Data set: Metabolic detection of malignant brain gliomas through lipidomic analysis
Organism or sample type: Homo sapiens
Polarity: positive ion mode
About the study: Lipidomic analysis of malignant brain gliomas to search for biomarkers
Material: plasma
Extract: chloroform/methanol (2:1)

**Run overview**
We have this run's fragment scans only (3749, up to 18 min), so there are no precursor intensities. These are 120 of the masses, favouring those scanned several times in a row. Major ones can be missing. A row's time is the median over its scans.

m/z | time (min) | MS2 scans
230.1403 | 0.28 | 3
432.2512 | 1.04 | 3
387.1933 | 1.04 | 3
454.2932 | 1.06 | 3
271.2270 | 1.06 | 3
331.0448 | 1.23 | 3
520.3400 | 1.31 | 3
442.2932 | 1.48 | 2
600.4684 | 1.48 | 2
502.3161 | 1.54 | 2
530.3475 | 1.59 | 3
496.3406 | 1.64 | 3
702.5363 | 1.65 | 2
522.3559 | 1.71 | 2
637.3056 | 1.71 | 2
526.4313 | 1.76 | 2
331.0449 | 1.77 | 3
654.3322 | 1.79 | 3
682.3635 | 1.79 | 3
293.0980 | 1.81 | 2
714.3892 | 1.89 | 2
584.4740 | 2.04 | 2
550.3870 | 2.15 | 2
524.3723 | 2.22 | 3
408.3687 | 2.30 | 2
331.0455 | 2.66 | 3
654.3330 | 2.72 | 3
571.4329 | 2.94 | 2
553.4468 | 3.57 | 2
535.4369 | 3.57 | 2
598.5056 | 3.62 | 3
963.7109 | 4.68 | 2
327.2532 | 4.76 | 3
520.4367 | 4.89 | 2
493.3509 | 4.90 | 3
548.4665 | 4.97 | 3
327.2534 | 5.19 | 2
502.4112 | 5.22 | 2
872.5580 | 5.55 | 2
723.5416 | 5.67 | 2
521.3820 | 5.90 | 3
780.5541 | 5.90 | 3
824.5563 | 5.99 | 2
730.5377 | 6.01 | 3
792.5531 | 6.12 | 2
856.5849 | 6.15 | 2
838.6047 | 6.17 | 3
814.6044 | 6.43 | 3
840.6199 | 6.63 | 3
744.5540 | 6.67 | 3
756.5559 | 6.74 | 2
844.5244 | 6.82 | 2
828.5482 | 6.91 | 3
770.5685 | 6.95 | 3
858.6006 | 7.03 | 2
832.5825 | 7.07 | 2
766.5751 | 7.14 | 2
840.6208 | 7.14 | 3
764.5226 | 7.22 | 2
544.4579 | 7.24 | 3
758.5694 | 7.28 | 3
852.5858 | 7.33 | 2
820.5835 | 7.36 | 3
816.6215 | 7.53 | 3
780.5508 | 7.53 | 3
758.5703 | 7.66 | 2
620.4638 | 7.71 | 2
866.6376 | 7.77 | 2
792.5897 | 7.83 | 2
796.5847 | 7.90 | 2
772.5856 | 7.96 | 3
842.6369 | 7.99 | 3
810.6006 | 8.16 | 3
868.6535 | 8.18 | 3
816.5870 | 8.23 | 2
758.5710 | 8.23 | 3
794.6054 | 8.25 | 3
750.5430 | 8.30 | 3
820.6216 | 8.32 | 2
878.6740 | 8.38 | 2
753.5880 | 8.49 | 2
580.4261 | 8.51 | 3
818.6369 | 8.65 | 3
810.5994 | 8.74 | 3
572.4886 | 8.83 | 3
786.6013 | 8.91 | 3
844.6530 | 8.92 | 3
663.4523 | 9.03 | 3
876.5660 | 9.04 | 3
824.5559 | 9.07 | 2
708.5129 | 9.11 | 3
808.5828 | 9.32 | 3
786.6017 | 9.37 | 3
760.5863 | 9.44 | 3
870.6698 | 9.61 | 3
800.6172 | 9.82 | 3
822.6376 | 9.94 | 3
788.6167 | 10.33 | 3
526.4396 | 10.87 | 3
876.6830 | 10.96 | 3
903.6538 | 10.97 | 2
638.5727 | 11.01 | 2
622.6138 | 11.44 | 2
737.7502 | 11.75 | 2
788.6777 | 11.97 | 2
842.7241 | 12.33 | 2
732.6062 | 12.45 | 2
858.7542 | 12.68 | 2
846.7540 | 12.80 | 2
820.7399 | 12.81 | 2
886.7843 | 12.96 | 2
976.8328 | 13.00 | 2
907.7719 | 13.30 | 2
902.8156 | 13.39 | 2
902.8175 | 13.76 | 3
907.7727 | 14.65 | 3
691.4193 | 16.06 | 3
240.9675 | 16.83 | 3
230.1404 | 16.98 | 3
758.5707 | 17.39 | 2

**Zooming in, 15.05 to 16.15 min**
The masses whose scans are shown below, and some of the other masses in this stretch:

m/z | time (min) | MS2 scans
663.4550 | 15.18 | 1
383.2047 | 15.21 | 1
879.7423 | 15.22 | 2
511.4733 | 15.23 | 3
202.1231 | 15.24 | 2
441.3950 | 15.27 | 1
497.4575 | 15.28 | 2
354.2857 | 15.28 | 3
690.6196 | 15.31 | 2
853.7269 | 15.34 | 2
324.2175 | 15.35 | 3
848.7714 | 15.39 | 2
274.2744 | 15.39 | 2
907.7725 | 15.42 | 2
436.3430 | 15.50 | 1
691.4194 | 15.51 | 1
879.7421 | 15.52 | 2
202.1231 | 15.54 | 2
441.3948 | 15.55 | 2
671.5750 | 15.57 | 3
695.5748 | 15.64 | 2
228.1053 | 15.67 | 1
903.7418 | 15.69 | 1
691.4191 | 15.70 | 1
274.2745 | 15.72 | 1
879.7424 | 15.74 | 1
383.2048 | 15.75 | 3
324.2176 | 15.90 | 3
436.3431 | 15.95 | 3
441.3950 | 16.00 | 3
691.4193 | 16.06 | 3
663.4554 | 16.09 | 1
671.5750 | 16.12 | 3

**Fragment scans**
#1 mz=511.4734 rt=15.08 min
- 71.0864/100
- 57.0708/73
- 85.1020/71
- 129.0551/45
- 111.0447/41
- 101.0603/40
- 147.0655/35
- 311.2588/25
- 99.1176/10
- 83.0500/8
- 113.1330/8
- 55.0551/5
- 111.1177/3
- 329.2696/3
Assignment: Composition C32H63O4+; not identified further. Class: Fatty Acyls.
Assigned peaks: 55.0551 C4H7+ | 57.0708 C4H9+ | 71.0864 C5H11+ | 83.0500 C5H7O+ | 85.1020 C6H13+ | 99.1176 C7H15+ | 101.0603 C5H9O2+ | 111.0447 C6H7O2+ | 113.1330 C8H17+ | 129.0551 C6H9O3+ | 147.0655 C6H11O4+ | 311.2588 C19H35O3+

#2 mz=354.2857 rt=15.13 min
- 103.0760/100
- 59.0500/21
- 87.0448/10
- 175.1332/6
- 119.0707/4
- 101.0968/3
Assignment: Likely formula C17H36O6 ([M+NH4]+, ion C17H40NO6+). Class: Organooxygen compounds.
Chance of each structure for C17H36O6 [M+NH4]+: CCCCOCCOCCOCOCCOCCOCCCC (42%) | none of these (58%)
Assigned peaks: 59.0500 C3H7O+ | 87.0448 C4H7O2+ | 103.0760 C5H11O2+ | 175.1332 C9H19O3+

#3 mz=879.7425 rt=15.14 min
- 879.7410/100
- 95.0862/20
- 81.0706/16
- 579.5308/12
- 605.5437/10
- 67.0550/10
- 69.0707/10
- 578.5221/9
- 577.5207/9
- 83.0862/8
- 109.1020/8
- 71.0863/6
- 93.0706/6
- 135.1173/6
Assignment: Likely formula C55H100O6 ([M+Na]+, ion C55H100NaO6+). This scan alone may not settle the call.
Assigned peaks: 67.0550 C5H7+ | 69.0707 C5H9+ | 71.0863 C5H11+ | 81.0706 C6H9+ | 83.0862 C6H11+ | 93.0706 C7H9+ | 95.0862 C7H11+ | 109.1020 C8H13+ | 135.1173 C10H15+ | 879.7410 C55H100NaO6+ precursor

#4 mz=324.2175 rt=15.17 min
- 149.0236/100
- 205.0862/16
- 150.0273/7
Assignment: [M+NH4]+ of C18H26O4; a weak lead is 2-O-(3-methylbutyl) 1-O-pentyl benzene-1,2-dicarboxylate, CCCCCOC(=O)c1ccccc1C(=O)OCCC(C)C or something close to it. Class: Benzene and substituted derivatives.
Assigned peaks: 149.0236 C8H5O3+

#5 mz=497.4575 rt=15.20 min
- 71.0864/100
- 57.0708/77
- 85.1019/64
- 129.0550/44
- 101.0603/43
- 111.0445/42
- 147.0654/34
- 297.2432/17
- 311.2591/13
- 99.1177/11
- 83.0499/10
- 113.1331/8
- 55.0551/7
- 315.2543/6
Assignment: Composition C31H61O4+; not identified further. Class: Fatty Acyls.
Assigned peaks: 55.0551 C4H7+ | 57.0708 C4H9+ | 71.0864 C5H11+ | 83.0499 C5H7O+ | 85.1019 C6H13+ | 99.1177 C7H15+ | 101.0603 C5H9O2+ | 111.0445 C6H7O2+ | 113.1331 C8H17+ | 129.0550 C6H9O3+ | 147.0654 C6H11O4+ | 297.2432 C18H33O3+ | 311.2591 C19H35O3+ | 315.2543 C18H35O4+

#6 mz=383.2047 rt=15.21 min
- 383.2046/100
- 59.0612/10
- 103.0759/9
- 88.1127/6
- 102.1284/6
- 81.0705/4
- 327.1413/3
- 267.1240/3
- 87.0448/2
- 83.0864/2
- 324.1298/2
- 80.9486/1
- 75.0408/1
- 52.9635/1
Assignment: Tentative composition C18H32NaO7+. This scan alone may not settle the call.

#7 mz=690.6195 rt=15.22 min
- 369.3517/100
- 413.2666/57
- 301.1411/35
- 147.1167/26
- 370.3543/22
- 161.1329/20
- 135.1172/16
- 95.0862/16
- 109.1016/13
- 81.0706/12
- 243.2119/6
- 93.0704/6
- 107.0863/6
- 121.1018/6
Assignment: Lipid: CE 20:4 (C47H76O2, [M+NH4]+).
Assigned peaks: 81.0706 C6H9+ | 93.0704 C7H9+ | 95.0862 C7H11+ | 107.0863 C8H11+ | 109.1016 C8H13+ | 121.1018 C9H13+ | 135.1172 C10H15+ | 147.1167 C11H15+ | 161.1329 C12H17+ | 243.2119 C18H27+ | 369.3517 C27H45+

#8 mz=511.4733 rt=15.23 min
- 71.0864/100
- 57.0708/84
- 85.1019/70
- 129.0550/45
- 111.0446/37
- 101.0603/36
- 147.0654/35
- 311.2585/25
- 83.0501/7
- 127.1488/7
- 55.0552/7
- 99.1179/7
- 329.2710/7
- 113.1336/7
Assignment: Composition C32H63O4+; not identified further. Class: Fatty Acyls.
Assigned peaks: 55.0552 C4H7+ | 57.0708 C4H9+ | 71.0864 C5H11+ | 83.0501 C5H7O+ | 85.1019 C6H13+ | 99.1179 C7H15+ | 101.0603 C5H9O2+ | 111.0446 C6H7O2+ | 113.1336 C8H17+ | 127.1488 C9H19+ | 129.0550 C6H9O3+ | 147.0654 C6H11O4+ | 311.2585 C19H35O3+ | 329.2710 C19H37O4+

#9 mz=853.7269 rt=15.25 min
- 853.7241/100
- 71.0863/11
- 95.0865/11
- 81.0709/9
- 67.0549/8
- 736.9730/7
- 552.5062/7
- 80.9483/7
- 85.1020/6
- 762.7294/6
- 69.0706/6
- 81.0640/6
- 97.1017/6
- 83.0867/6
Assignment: Tentative composition C53H98NaO6+.
Assigned peaks: 67.0549 C5H7+ | 69.0706 C5H9+ | 71.0863 C5H11+ | 81.0709 C6H9+ | 83.0867 C6H11+ | 85.1020 C6H13+ | 95.0865 C7H11+ | 97.1017 C7H13+ | 853.7241 C53H98NaO6+ precursor

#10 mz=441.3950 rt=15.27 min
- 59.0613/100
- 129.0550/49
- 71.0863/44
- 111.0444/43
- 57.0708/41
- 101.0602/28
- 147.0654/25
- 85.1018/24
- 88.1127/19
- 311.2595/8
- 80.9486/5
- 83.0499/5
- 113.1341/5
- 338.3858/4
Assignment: Likely formula C27H52O4 ([M+H]+, ion C27H53O4+). Class: Fatty Acyls.
Chance of each structure for C27H52O4 [M+H]+: CCCCCCCCCCCCCOC(=O)CCCCC(=O)OCCCCCCCC (in silico) (14%) | none of these (86%)
Assigned peaks: 57.0708 C4H9+ | 71.0863 C5H11+ | 83.0499 C5H7O+ | 85.1018 C6H13+ | 101.0602 C5H9O2+ | 111.0444 C6H7O2+ | 129.0550 C6H9O3+ | 147.0654 C6H11O4+ | 311.2595 C19H35O3+

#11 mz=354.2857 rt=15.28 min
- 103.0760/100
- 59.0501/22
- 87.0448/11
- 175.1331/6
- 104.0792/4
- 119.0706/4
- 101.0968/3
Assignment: Likely formula C17H36O6 ([M+NH4]+, ion C17H40NO6+). Class: Organooxygen compounds.
Chance of each structure for C17H36O6 [M+NH4]+: CCCCOCCOCCOCOCCOCCOCCCC (42%) | none of these (58%)
Assigned peaks: 59.0501 C3H7O+ | 87.0448 C4H7O2+ | 103.0760 C5H11O2+ | 175.1331 C9H19O3+

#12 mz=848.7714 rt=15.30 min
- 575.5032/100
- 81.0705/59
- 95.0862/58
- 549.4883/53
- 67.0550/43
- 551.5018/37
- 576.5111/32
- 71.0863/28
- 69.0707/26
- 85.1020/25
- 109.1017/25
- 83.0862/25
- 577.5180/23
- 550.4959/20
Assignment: Lipid: TG 50:2 (C53H98O6, [M+NH4]+).
Assigned peaks: 67.0550 C5H7+ | 69.0707 C5H9+ | 71.0863 C5H11+ | 81.0705 C6H9+ | 83.0862 C6H11+ | 85.1020 C6H13+ | 95.0862 C7H11+ | 109.1017 C8H13+ | 549.4883 C35H65O4+ | 575.5032 C37H67O4+ | 576.5111 C37H68O4+•

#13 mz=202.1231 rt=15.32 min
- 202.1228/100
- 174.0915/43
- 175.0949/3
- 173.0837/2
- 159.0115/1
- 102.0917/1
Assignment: [M+H]+ of C13H15NO; best candidate, uncertain: 6-ethoxy-2,4-dimethylquinoline, CCOc1ccc2nc(C)cc(C)c2c1.
Chance of each structure for C13H15NO [M+H]+: 6-ethoxy-2,4-dimethylquinoline, CCOc1ccc2nc(C)cc(C)c2c1 (66%) | none of these (34%)
Assigned peaks: 174.0915 C11H12NO+ | 202.1228 C13H16NO+ precursor

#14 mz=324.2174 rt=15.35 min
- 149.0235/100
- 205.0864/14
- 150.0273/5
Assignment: [M+NH4]+ of C18H26O4; a weak lead is 2-O-(3-methylbutyl) 1-O-pentyl benzene-1,2-dicarboxylate, CCCCCOC(=O)c1ccccc1C(=O)OCCC(C)C or something close to it. Class: Benzene and substituted derivatives.
Assigned peaks: 149.0235 C8H5O3+

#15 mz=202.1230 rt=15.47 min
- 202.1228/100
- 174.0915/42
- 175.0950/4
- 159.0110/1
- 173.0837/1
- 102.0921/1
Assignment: [M+H]+ of C13H15NO; best candidate, uncertain: 6-ethoxy-2,4-dimethylquinoline, CCOc1ccc2nc(C)cc(C)c2c1.
Chance of each structure for C13H15NO [M+H]+: 6-ethoxy-2,4-dimethylquinoline, CCOc1ccc2nc(C)cc(C)c2c1 (66%) | none of these (34%)
Assigned peaks: 174.0915 C11H12NO+ | 202.1228 C13H16NO+ precursor

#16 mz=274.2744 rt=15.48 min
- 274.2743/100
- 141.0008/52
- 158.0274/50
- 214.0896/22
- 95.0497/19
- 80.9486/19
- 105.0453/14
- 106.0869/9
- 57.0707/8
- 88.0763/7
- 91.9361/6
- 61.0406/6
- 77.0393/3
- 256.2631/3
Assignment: Composition C16H36NO2+; not identified further. Much of the strong signal is not assigned to this ion.

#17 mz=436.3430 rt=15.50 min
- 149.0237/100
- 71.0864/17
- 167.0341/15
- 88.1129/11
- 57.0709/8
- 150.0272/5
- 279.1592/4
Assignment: Likely formula C26H42O4 ([M+NH4]+, ion C26H46NO4+).
Chance of each structure for C26H42O4 [M+NH4]+: Dinonyl phthalate, CCCCCCCCCOC(=O)c1ccccc1C(=O)OCCCCCCCCC (11%) | Octyl decyl phthalate, CCCCCCCCCCOC(=O)c1ccccc1C(=O)OCCCCCCCC (5%) | 1-O-heptyl 2-O-undecyl benzene-1,2-dicarboxylate, CCCCCCCCCCCOC(=O)c1ccccc1C(=O)OCCCCCCC (4%) | bis(2-ethylheptyl) benzene-1,2-dicarboxylate, CCCCCC(CC)COC(=O)c1ccccc1C(=O)OCC(CC)CCCCC (3%) | none of these (77%)
Assigned peaks: 57.0709 C4H9+ | 71.0864 C5H11+ | 149.0237 C8H5O3+ | 167.0341 C8H7O4+

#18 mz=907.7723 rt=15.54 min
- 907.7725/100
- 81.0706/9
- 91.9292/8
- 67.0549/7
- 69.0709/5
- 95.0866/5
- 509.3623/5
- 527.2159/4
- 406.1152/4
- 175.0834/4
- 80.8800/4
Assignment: A weak lead: HexCer 48:4;O2, C54H99NO8, [M+NH4]+.
Assigned peaks: 67.0549 C5H7+ | 69.0709 C5H9+ | 81.0706 C6H9+ | 95.0866 C7H11+ | 509.3623 C28H49N2O6+ | 907.7725 C54H103N2O8+ precursor

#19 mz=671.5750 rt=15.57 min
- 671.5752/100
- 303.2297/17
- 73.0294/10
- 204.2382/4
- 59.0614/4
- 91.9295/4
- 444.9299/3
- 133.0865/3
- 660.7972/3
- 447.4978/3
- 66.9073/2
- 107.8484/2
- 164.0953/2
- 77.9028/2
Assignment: Composition C45H76NaO2+; not identified further. This scan alone may not settle the call.

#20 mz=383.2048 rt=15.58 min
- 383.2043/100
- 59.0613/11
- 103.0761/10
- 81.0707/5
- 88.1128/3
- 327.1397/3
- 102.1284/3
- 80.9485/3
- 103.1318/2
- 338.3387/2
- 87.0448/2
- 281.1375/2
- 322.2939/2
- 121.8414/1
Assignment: Tentative composition C18H32NaO7+.

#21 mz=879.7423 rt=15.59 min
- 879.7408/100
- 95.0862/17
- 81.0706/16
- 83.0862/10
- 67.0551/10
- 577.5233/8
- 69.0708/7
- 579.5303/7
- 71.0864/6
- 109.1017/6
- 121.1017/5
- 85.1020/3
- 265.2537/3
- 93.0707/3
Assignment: Likely formula C55H100O6 ([M+Na]+, ion C55H100NaO6+). Class: Glycerolipids. This scan alone may not settle the call.
Assigned peaks: 67.0551 C5H7+ | 69.0708 C5H9+ | 71.0864 C5H11+ | 81.0706 C6H9+ | 83.0862 C6H11+ | 85.1020 C6H13+ | 93.0707 C7H9+ | 95.0862 C7H11+ | 109.1017 C8H13+ | 121.1017 C9H13+ | 265.2537 C18H33O+ | 577.5233 C37H69O4+ | 879.7408 C55H100NaO6+ precursor

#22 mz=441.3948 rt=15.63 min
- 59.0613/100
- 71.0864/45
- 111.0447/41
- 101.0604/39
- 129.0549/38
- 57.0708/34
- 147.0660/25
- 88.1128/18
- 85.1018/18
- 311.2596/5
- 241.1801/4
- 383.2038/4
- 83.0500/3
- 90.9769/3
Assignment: Likely formula C27H52O4 ([M+H]+, ion C27H53O4+). Class: Fatty Acyls.
Chance of each structure for C27H52O4 [M+H]+: CCCCCCCCCCCCCOC(=O)CCCCC(=O)OCCCCCCCC (in silico) (14%) | none of these (86%)
Assigned peaks: 57.0708 C4H9+ | 71.0864 C5H11+ | 85.1018 C6H13+ | 101.0604 C5H9O2+ | 111.0447 C6H7O2+ | 129.0549 C6H9O3+ | 147.0660 C6H11O4+ | 241.1801 C14H25O3+ | 311.2596 C19H35O3+

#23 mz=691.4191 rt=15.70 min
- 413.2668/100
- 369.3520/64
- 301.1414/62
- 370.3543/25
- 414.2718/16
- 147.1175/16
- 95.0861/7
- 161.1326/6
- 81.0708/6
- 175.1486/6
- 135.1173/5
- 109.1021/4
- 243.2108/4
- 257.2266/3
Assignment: Tentative composition C40H60NaO8+.
Assigned peaks: 81.0708 C6H9+ | 95.0861 C7H11+ | 109.1021 C8H13+ | 135.1173 C10H15+ | 147.1175 C11H15+ | 161.1326 C12H17+ | 175.1486 C13H19+ | 301.1414 C16H22NaO4+ | 413.2668 C24H38NaO4+

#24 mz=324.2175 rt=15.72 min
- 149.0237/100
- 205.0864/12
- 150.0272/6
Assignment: [M+NH4]+ of C18H26O4; a weak lead is 2-O-(3-methylbutyl) 1-O-pentyl benzene-1,2-dicarboxylate, CCCCCOC(=O)c1ccccc1C(=O)OCCC(C)C or something close to it. Class: Benzene and substituted derivatives.
Assigned peaks: 149.0237 C8H5O3+

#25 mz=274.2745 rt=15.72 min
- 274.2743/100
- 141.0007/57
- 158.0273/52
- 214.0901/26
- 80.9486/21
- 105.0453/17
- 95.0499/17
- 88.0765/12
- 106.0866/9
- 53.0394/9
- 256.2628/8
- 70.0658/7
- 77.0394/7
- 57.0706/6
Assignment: Composition C16H36NO2+; not identified further. Much of the strong signal is not assigned to this ion.

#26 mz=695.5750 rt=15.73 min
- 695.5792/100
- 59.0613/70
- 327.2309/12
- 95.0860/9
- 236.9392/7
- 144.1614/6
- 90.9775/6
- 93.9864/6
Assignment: Tentative composition C47H76NaO2+.

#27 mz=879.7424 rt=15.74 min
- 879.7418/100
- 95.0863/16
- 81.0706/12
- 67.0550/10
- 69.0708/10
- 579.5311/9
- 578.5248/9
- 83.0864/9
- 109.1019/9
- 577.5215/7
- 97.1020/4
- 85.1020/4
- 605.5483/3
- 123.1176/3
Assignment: Likely formula C55H100O6 ([M+Na]+, ion C55H100NaO6+). This scan alone may not settle the call.
Assigned peaks: 67.0550 C5H7+ | 69.0708 C5H9+ | 81.0706 C6H9+ | 83.0864 C6H11+ | 85.1020 C6H13+ | 95.0863 C7H11+ | 97.1020 C7H13+ | 109.1019 C8H13+ | 123.1176 C9H15+ | 605.5483 C37H74NaO4+ | 879.7418 C55H100NaO6+ precursor

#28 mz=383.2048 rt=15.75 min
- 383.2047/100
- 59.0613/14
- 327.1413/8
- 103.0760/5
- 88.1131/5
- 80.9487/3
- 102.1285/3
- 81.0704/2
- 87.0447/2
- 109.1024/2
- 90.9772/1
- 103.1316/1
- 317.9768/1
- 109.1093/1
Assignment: Tentative composition C18H32NaO7+.

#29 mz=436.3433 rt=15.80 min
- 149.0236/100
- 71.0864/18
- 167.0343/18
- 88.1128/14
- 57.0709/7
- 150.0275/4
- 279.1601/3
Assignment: Likely formula C26H42O4 ([M+NH4]+, ion C26H46NO4+). Class: Benzene and substituted derivatives.
Chance of each structure for C26H42O4 [M+NH4]+: Dinonyl phthalate, CCCCCCCCCOC(=O)c1ccccc1C(=O)OCCCCCCCCC (11%) | Octyl decyl phthalate, CCCCCCCCCCOC(=O)c1ccccc1C(=O)OCCCCCCCC (5%) | 1-O-heptyl 2-O-undecyl benzene-1,2-dicarboxylate, CCCCCCCCCCCOC(=O)c1ccccc1C(=O)OCCCCCCC (4%) | bis(2-ethylheptyl) benzene-1,2-dicarboxylate, CCCCCC(CC)COC(=O)c1ccccc1C(=O)OCC(CC)CCCCC (3%) | none of these (77%)
Assigned peaks: 57.0709 C4H9+ | 71.0864 C5H11+ | 149.0236 C8H5O3+ | 167.0343 C8H7O4+

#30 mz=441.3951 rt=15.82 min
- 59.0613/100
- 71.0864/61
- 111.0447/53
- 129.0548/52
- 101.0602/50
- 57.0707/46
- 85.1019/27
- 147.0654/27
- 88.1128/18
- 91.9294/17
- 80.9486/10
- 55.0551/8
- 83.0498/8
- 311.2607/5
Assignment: Likely formula C27H52O4 ([M+H]+, ion C27H53O4+). Class: Fatty Acyls.
Chance of each structure for C27H52O4 [M+H]+: CCCCCCCCCCCCCOC(=O)CCCCC(=O)OCCCCCCCC (in silico) (14%) | none of these (86%)
Assigned peaks: 55.0551 C4H7+ | 57.0707 C4H9+ | 71.0864 C5H11+ | 83.0498 C5H7O+ | 85.1019 C6H13+ | 101.0602 C5H9O2+ | 111.0447 C6H7O2+ | 129.0548 C6H9O3+ | 147.0654 C6H11O4+ | 311.2607 C19H35O3+

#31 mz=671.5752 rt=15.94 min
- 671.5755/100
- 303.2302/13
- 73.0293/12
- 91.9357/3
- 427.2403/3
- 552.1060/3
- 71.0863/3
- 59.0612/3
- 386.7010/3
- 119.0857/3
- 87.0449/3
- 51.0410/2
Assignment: Likely formula C45H76O2 ([M+Na]+, ion C45H76NaO2+). Class: Steroids and steroid derivatives. This scan alone may not settle the call.
Assigned peaks: 71.0863 C5H11+ | 73.0293 C3H5O2+ | 87.0449 C4H7O2+ | 119.0857 C9H11+ | 303.2302 C18H32NaO2+ | 671.5755 C45H76NaO2+ precursor

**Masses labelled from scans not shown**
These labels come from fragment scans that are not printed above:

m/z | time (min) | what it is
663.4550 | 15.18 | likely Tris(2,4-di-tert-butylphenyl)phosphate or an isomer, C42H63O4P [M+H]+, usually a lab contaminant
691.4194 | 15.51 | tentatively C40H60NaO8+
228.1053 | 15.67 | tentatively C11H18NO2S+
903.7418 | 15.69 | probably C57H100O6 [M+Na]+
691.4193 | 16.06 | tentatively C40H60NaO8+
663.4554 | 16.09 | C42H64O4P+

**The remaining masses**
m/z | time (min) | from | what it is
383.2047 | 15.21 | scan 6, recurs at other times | tentatively C18H32NaO7+ (perhaps background, or a peak's tail)
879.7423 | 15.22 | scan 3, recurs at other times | probably C55H100O6 [M+Na]+ (perhaps background, or a peak's tail)
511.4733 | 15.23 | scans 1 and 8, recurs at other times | C32H63O4+ (perhaps background, or a peak's tail)
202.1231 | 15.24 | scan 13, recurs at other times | tentatively 6-ethoxy-2,4-dimethylquinoline, C13H15NO [M+H]+ (perhaps background, or a peak's tail)
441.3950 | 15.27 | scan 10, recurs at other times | probably C27H52O4 [M+H]+ (perhaps background, or a peak's tail)
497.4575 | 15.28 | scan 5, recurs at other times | C31H61O4+ (perhaps background, or a peak's tail)
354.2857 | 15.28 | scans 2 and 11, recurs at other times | probably C17H36O6 [M+NH4]+ (perhaps background, or a peak's tail)
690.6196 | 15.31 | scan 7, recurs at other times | CE 20:4, C47H76O2 [M+NH4]+ (perhaps background, or a peak's tail)
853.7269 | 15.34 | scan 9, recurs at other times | tentatively C53H98NaO6+ (perhaps background, or a peak's tail)
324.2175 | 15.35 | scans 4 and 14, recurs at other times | tentatively 2-O-(3-methylbutyl) 1-O-pentyl benzene-1,2-dicarboxylate or an isomer, C18H26O4 [M+NH4]+, usually a lab contaminant (perhaps background, or a peak's tail)
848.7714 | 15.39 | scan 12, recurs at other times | TG 50:2, C53H98O6 [M+NH4]+ (perhaps background, or a peak's tail)
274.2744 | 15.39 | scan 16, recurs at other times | probably C16H36NO2+ (the spectrum may be mixed) (perhaps background, or a peak's tail)
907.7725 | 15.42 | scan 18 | tentatively HexCer 48:4;O2, C54H99NO8 [M+NH4]+
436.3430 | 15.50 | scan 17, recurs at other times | probably C26H42O4 [M+NH4]+ (perhaps background, or a peak's tail)
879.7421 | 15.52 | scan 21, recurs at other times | probably C55H100O6 [M+Na]+ (perhaps background, or a peak's tail)
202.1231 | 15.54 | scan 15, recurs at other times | tentatively 6-ethoxy-2,4-dimethylquinoline, C13H15NO [M+H]+ (perhaps background, or a peak's tail)
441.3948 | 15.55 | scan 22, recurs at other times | probably C27H52O4 [M+H]+ (perhaps background, or a peak's tail)
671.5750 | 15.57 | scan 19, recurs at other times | probably C45H76NaO2+ (perhaps background, or a peak's tail)
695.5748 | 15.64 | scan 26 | tentatively C47H76NaO2+
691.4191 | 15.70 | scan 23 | tentatively C40H60NaO8+
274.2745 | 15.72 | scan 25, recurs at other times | probably C16H36NO2+ (the spectrum may be mixed) (perhaps background, or a peak's tail)
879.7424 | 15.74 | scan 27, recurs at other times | probably C55H100O6 [M+Na]+ (perhaps background, or a peak's tail)
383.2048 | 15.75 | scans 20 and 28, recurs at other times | tentatively C18H32NaO7+ (perhaps background, or a peak's tail)
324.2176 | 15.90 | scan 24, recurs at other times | tentatively 2-O-(3-methylbutyl) 1-O-pentyl benzene-1,2-dicarboxylate or an isomer, C18H26O4 [M+NH4]+, usually a lab contaminant (perhaps background, or a peak's tail)
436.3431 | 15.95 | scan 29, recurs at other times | probably C26H42O4 [M+NH4]+ (perhaps background, or a peak's tail)
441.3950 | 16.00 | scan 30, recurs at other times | probably C27H52O4 [M+H]+ (perhaps background, or a peak's tail)
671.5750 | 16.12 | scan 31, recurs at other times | probably C45H76O2 [M+Na]+ (perhaps background, or a peak's tail)